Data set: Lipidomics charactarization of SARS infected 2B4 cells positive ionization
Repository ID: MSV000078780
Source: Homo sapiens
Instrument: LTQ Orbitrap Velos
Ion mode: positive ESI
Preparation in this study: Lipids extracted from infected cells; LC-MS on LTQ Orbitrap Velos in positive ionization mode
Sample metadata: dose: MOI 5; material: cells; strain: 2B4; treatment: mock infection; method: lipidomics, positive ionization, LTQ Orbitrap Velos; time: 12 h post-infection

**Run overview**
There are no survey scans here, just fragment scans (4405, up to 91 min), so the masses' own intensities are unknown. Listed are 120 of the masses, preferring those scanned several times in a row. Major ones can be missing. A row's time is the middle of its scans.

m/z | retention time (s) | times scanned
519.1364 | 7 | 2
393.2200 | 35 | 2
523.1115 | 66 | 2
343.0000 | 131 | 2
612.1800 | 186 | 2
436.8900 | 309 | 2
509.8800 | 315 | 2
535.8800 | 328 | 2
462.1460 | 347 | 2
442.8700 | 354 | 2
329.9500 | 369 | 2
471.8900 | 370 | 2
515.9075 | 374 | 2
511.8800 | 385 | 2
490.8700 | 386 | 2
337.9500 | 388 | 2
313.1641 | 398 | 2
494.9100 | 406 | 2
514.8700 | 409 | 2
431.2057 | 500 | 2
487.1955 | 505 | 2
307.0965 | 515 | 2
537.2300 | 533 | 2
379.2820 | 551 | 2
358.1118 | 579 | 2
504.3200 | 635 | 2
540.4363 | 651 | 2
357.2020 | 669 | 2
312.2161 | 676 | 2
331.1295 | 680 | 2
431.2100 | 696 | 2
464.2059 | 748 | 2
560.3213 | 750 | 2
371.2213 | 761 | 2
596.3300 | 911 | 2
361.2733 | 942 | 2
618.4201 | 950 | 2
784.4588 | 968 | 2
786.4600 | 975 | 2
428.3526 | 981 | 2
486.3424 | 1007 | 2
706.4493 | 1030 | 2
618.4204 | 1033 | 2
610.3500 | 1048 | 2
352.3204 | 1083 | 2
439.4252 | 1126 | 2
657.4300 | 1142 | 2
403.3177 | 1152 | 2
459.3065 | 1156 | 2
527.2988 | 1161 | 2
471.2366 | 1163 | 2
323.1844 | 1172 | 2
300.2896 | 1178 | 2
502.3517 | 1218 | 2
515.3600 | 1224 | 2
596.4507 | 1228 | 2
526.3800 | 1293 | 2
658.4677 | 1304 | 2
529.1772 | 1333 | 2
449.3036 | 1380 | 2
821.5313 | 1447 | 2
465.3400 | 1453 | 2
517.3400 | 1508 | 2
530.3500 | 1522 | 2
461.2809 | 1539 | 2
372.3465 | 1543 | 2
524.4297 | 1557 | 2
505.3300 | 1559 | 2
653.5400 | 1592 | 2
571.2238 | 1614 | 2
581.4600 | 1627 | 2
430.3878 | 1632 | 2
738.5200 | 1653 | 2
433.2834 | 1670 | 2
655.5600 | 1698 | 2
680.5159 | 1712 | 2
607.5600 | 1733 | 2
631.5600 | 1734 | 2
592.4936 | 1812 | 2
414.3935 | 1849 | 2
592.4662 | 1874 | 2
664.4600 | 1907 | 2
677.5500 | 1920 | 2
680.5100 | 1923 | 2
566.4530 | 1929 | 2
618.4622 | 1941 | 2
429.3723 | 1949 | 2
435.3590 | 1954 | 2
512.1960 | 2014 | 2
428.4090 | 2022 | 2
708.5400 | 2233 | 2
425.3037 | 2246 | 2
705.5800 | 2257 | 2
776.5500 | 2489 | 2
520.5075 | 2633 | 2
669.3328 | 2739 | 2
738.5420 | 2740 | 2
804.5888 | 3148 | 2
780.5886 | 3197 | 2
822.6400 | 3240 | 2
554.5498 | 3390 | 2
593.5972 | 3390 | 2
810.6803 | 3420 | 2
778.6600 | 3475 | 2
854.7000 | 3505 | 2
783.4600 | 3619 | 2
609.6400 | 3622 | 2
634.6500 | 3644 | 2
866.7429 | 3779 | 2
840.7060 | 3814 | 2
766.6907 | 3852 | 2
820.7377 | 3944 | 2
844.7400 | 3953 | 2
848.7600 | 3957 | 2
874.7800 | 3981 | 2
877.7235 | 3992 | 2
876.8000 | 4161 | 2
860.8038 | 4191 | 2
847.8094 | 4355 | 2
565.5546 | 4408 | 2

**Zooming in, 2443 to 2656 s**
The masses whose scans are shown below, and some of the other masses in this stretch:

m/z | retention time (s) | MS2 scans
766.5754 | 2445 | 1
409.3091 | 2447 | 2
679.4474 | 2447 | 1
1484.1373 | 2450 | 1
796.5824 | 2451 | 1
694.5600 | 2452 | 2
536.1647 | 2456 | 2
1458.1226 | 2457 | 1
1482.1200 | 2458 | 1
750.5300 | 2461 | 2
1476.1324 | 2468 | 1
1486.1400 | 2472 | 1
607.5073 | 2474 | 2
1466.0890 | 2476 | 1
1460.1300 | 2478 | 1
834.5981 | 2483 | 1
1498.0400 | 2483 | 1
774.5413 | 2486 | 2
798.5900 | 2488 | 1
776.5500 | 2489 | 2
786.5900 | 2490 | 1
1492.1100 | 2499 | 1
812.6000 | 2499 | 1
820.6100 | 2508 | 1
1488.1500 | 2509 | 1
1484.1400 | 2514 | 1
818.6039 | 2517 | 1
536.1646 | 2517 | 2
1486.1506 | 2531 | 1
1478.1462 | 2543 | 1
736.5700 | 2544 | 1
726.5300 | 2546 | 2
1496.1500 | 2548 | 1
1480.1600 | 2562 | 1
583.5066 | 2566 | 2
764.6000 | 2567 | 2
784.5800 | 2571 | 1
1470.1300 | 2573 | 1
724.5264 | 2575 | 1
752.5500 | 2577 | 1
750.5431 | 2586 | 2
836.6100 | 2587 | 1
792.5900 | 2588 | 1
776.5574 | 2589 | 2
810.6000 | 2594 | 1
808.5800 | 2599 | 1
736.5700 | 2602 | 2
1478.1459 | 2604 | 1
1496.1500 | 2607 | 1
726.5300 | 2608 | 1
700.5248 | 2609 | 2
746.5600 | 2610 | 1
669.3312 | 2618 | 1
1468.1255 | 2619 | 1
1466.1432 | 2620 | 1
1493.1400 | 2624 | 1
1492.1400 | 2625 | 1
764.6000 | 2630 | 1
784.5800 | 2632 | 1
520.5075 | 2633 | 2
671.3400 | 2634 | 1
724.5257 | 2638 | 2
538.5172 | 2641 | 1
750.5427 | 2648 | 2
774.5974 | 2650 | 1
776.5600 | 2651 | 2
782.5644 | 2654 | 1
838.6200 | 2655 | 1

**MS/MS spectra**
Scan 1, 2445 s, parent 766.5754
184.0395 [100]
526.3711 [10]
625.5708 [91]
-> Ion formula probably C44H81NO7P+. This scan alone may not settle the call. Confidence 0.67.
Peak assignments:
- 184.0395: C11H6NO2+

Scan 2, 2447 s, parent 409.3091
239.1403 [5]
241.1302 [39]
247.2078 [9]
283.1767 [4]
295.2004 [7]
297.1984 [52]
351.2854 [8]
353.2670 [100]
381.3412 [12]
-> Ion formula probably C28H41O2+. This scan alone may not settle the call. Some main peaks are unassigned, so the spectrum may be mixed.

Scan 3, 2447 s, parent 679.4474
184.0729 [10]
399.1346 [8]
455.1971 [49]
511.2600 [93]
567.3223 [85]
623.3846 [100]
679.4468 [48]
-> C42H64O5P+; most likely C42H63O5P as [M+H]+. No structure assigned. Confidence 0.81.
Peak assignments:
- 399.1346: C22H24O5P+
- 455.1971: C26H32O5P+
- 511.2600: C30H40O5P+
- 567.3223: C34H48O5P+
- 623.3846: C38H56O5P+ (loss of C4H8)
- 679.4468: C42H64O5P+ precursor

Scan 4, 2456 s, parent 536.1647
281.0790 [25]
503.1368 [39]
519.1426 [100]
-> Likely siloxane background ion. This scan alone may not settle the call. Confidence 0.93.

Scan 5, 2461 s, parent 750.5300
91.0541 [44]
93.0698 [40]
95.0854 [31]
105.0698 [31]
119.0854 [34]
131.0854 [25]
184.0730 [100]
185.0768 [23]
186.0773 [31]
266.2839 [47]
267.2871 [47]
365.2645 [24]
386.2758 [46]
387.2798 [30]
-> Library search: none. No confident formula. Low-mass fragments fit 131.0854 C10H11+, 119.0854 C9H11+, 105.0698 C8H9+, 95.0854 C7H11+, 93.0698 C7H9+, 91.0541 C7H7+.

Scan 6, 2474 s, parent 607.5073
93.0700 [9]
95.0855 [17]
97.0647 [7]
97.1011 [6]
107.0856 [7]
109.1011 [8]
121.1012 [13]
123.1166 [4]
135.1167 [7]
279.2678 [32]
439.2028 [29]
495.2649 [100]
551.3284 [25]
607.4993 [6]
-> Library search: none. No confident formula. Low-mass fragments fit 135.1167 C10H15+, 121.1012 C9H13+, 109.1011 C8H13+, 107.0856 C8H11+, 97.1011 C7H13+, 97.0647 C6H9O+, 95.0855 C7H11+, 93.0700 C7H9+.

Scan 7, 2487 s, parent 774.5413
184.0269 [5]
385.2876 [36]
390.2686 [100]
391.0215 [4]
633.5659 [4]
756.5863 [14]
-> Ion formula probably C45H77NO7P+. This scan alone may not settle the call. Confidence 0.72.

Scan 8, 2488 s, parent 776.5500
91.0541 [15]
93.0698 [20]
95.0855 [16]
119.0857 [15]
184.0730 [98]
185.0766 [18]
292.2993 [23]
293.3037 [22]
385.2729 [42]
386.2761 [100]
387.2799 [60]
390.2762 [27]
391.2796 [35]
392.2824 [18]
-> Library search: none. No confident formula. Low-mass fragments fit 119.0857 C9H11+, 95.0855 C7H11+, 93.0698 C7H9+, 91.0541 C7H7+.

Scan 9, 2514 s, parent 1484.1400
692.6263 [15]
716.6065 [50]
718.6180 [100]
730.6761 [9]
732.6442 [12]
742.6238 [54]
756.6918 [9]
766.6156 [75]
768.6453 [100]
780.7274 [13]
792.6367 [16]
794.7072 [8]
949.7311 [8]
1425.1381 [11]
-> Ion formula probably C84H161N2O14P2+. This ion alone may not settle the call. Some main peaks are unassigned, so the spectrum may be mixed.

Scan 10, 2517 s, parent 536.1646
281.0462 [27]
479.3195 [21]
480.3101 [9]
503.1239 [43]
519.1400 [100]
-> Likely siloxane background ion. This scan alone may not settle the call. Confidence 0.93.

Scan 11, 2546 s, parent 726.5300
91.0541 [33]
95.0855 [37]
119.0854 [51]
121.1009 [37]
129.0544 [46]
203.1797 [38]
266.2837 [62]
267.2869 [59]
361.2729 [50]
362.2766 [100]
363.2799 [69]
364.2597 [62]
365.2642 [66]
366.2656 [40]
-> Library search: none. No confident formula. Low-mass fragments fit 129.0544 C6H9O3+, 121.1009 C9H13+, 119.0854 C9H11+, 95.0855 C7H11+, 91.0541 C7H7+.

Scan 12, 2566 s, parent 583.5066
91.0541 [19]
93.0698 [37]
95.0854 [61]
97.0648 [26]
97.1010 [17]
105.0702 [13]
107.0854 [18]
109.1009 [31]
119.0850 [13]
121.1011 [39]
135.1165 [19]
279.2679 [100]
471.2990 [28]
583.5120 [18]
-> Ion formula probably C39H67O3+. Confidence 0.51.
Peak assignments:
- 91.0541: C7H7+
- 93.0698: C7H9+
- 95.0854: C7H11+
- 97.0648: C6H9O+
- 97.1010: C7H13+
- 105.0702: C8H9+
- 107.0854: C8H11+
- 109.1009: C8H13+
- 119.0850: C9H11+
- 121.1011: C9H13+
- 135.1165: C10H15+
- 279.2679: C19H35O+
- 583.5120: C39H67O3+ precursor

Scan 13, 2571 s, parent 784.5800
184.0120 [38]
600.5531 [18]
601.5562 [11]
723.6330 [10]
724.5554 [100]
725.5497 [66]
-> Ion formula probably C44H83NO8P+. This scan alone may not settle the call. Confidence 0.71.
Peak assignments:
- 600.5531: C36H74NO5+
- 601.5562: C40H73O3+
- 725.5497: C42H78O7P+ (loss of C2H5NO)

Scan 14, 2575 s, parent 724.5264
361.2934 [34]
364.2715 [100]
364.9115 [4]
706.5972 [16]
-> Ion formula probably C41H75NO7P+. This scan alone may not settle the call.

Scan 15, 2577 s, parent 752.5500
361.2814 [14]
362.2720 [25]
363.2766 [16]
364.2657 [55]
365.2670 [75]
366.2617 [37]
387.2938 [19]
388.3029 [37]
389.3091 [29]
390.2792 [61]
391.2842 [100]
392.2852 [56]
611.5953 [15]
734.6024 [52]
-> Ion formula probably C43H77NO7P+. The selected precursor is its M+2 isotope peak. Confidence 0.72.

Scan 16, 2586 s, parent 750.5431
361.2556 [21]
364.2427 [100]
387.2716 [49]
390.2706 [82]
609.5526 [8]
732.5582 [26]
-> Composition C43H77NO7P+; not identified further. This scan alone may not settle the call.

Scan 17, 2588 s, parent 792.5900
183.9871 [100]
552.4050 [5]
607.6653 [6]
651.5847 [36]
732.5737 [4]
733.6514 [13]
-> Ion formula probably C46H83NO7P+.

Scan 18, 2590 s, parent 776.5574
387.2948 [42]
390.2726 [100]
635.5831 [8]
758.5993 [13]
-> Composition C45H79NO7P+; not identified further. This scan alone may not settle the call.

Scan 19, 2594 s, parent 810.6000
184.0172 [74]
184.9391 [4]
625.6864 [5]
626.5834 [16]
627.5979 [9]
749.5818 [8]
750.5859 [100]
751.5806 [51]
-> Ion formula probably C46H85NO8P+.

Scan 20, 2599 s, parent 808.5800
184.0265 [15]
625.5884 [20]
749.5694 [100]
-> C44H84NNaO8P+; most likely C44H84NO8P as [M+Na]+. No structure assigned. This scan alone may not settle the call. Confidence 0.73.
Peak assignments:
- 625.5884: C41H78NaO2+

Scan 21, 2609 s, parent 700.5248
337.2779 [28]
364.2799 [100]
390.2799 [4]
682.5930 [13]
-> Composition C39H75NO7P+; not identified further. This scan alone may not settle the call.

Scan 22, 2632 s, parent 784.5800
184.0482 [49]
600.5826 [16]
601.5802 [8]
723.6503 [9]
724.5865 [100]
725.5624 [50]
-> Ion formula probably C44H83NO8P+. This scan alone may not settle the call.

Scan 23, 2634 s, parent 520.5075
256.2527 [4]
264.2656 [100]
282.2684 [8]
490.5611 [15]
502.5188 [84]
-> Ion formula probably C34H66NO2+. Some main peaks are unassigned, so the spectrum may be mixed.

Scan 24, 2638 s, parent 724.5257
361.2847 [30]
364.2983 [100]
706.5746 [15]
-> Ion formula probably C41H75NO7P+. This scan alone may not settle the call. Confidence 0.82.

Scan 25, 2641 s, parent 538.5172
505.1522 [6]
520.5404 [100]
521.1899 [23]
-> Ion formula probably C34H68NO3+. This scan alone may not settle the call. Some main peaks are unassigned, so the spectrum may be mixed.

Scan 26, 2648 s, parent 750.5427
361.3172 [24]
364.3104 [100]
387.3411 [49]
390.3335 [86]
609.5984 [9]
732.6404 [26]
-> Ion formula probably C43H77NO7P+. This scan alone may not settle the call.

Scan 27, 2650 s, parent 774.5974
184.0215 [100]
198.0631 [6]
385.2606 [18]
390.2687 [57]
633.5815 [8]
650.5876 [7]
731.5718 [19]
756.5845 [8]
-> Ion formula probably C43H85NO8P+. This scan alone may not settle the call.

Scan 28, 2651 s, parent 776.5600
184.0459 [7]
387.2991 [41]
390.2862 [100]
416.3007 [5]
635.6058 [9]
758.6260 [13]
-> Composition C45H79NO7P+; not identified further. This scan alone may not settle the call.

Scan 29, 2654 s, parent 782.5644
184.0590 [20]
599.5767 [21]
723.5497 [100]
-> Ion formula probably C42H82NNaO8P+.

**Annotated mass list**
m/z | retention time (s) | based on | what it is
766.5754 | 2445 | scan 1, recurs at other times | tentatively C44H81NO7P+ (perhaps background, or a peak's tail)
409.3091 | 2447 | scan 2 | tentatively C28H41O2+ (the spectrum may be mixed)
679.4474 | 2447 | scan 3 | probably C42H63O5P [M+H]+
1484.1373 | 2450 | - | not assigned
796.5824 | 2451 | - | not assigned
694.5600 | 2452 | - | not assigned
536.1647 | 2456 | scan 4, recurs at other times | probably a siloxane background ion (perhaps background, or a peak's tail)
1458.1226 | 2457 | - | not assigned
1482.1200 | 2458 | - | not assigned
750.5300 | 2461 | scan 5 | not assigned
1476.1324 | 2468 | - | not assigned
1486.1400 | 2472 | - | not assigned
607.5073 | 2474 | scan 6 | not assigned
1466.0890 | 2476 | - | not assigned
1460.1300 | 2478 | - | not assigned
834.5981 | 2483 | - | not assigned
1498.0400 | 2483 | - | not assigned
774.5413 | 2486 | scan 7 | tentatively C45H77NO7P+
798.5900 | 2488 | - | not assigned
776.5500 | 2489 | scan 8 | not assigned
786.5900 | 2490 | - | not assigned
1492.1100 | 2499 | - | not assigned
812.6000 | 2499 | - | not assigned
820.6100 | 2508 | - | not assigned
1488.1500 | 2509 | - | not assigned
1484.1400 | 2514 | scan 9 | tentatively C84H161N2O14P2+ (the spectrum may be mixed)
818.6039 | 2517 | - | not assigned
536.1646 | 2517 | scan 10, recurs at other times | probably a siloxane background ion (perhaps background, or a peak's tail)
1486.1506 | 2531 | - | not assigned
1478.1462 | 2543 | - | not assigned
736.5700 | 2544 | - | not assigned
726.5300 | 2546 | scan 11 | not assigned
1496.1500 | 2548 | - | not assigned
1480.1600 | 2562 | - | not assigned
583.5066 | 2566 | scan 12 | tentatively C39H67O3+
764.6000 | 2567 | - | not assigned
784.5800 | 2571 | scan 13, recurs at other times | tentatively C44H83NO8P+ (perhaps background, or a peak's tail)
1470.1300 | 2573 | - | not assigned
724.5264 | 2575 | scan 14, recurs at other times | tentatively C41H75NO7P+ (perhaps background, or a peak's tail)
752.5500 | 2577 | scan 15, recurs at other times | perhaps an isotope peak of C43H77NO7P+ (perhaps background, or a peak's tail)
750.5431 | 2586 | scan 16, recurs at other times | probably C43H77NO7P+ (perhaps background, or a peak's tail)
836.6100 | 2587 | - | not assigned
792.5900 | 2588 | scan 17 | tentatively C46H83NO7P+
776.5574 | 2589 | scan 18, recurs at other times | probably C45H79NO7P+ (perhaps background, or a peak's tail)
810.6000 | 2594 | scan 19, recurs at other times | tentatively C46H85NO8P+ (perhaps background, or a peak's tail)
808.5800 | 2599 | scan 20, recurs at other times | probably C44H84NO8P [M+Na]+ (perhaps background, or a peak's tail)
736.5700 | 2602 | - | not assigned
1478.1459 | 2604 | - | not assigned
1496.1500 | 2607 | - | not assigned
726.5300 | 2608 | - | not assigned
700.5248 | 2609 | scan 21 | probably C39H75NO7P+
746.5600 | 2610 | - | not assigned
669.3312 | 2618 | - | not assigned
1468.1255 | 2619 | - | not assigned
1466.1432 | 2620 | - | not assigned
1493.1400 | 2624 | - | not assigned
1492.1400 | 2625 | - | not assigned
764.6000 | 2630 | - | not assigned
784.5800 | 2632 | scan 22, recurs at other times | tentatively C44H83NO8P+ (perhaps background, or a peak's tail)
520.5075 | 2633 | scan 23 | tentatively C34H66NO2+ (the spectrum may be mixed)
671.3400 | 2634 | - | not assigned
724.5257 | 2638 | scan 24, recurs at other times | tentatively C41H75NO7P+ (perhaps background, or a peak's tail)
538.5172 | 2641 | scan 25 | tentatively C34H68NO3+ (the spectrum may be mixed)
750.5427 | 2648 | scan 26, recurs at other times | tentatively C43H77NO7P+ (perhaps background, or a peak's tail)
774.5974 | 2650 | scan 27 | tentatively C43H85NO8P+
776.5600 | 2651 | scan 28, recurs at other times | probably C45H79NO7P+ (perhaps background, or a peak's tail)
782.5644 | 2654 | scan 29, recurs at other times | tentatively C42H82NNaO8P+ (perhaps background, or a peak's tail)
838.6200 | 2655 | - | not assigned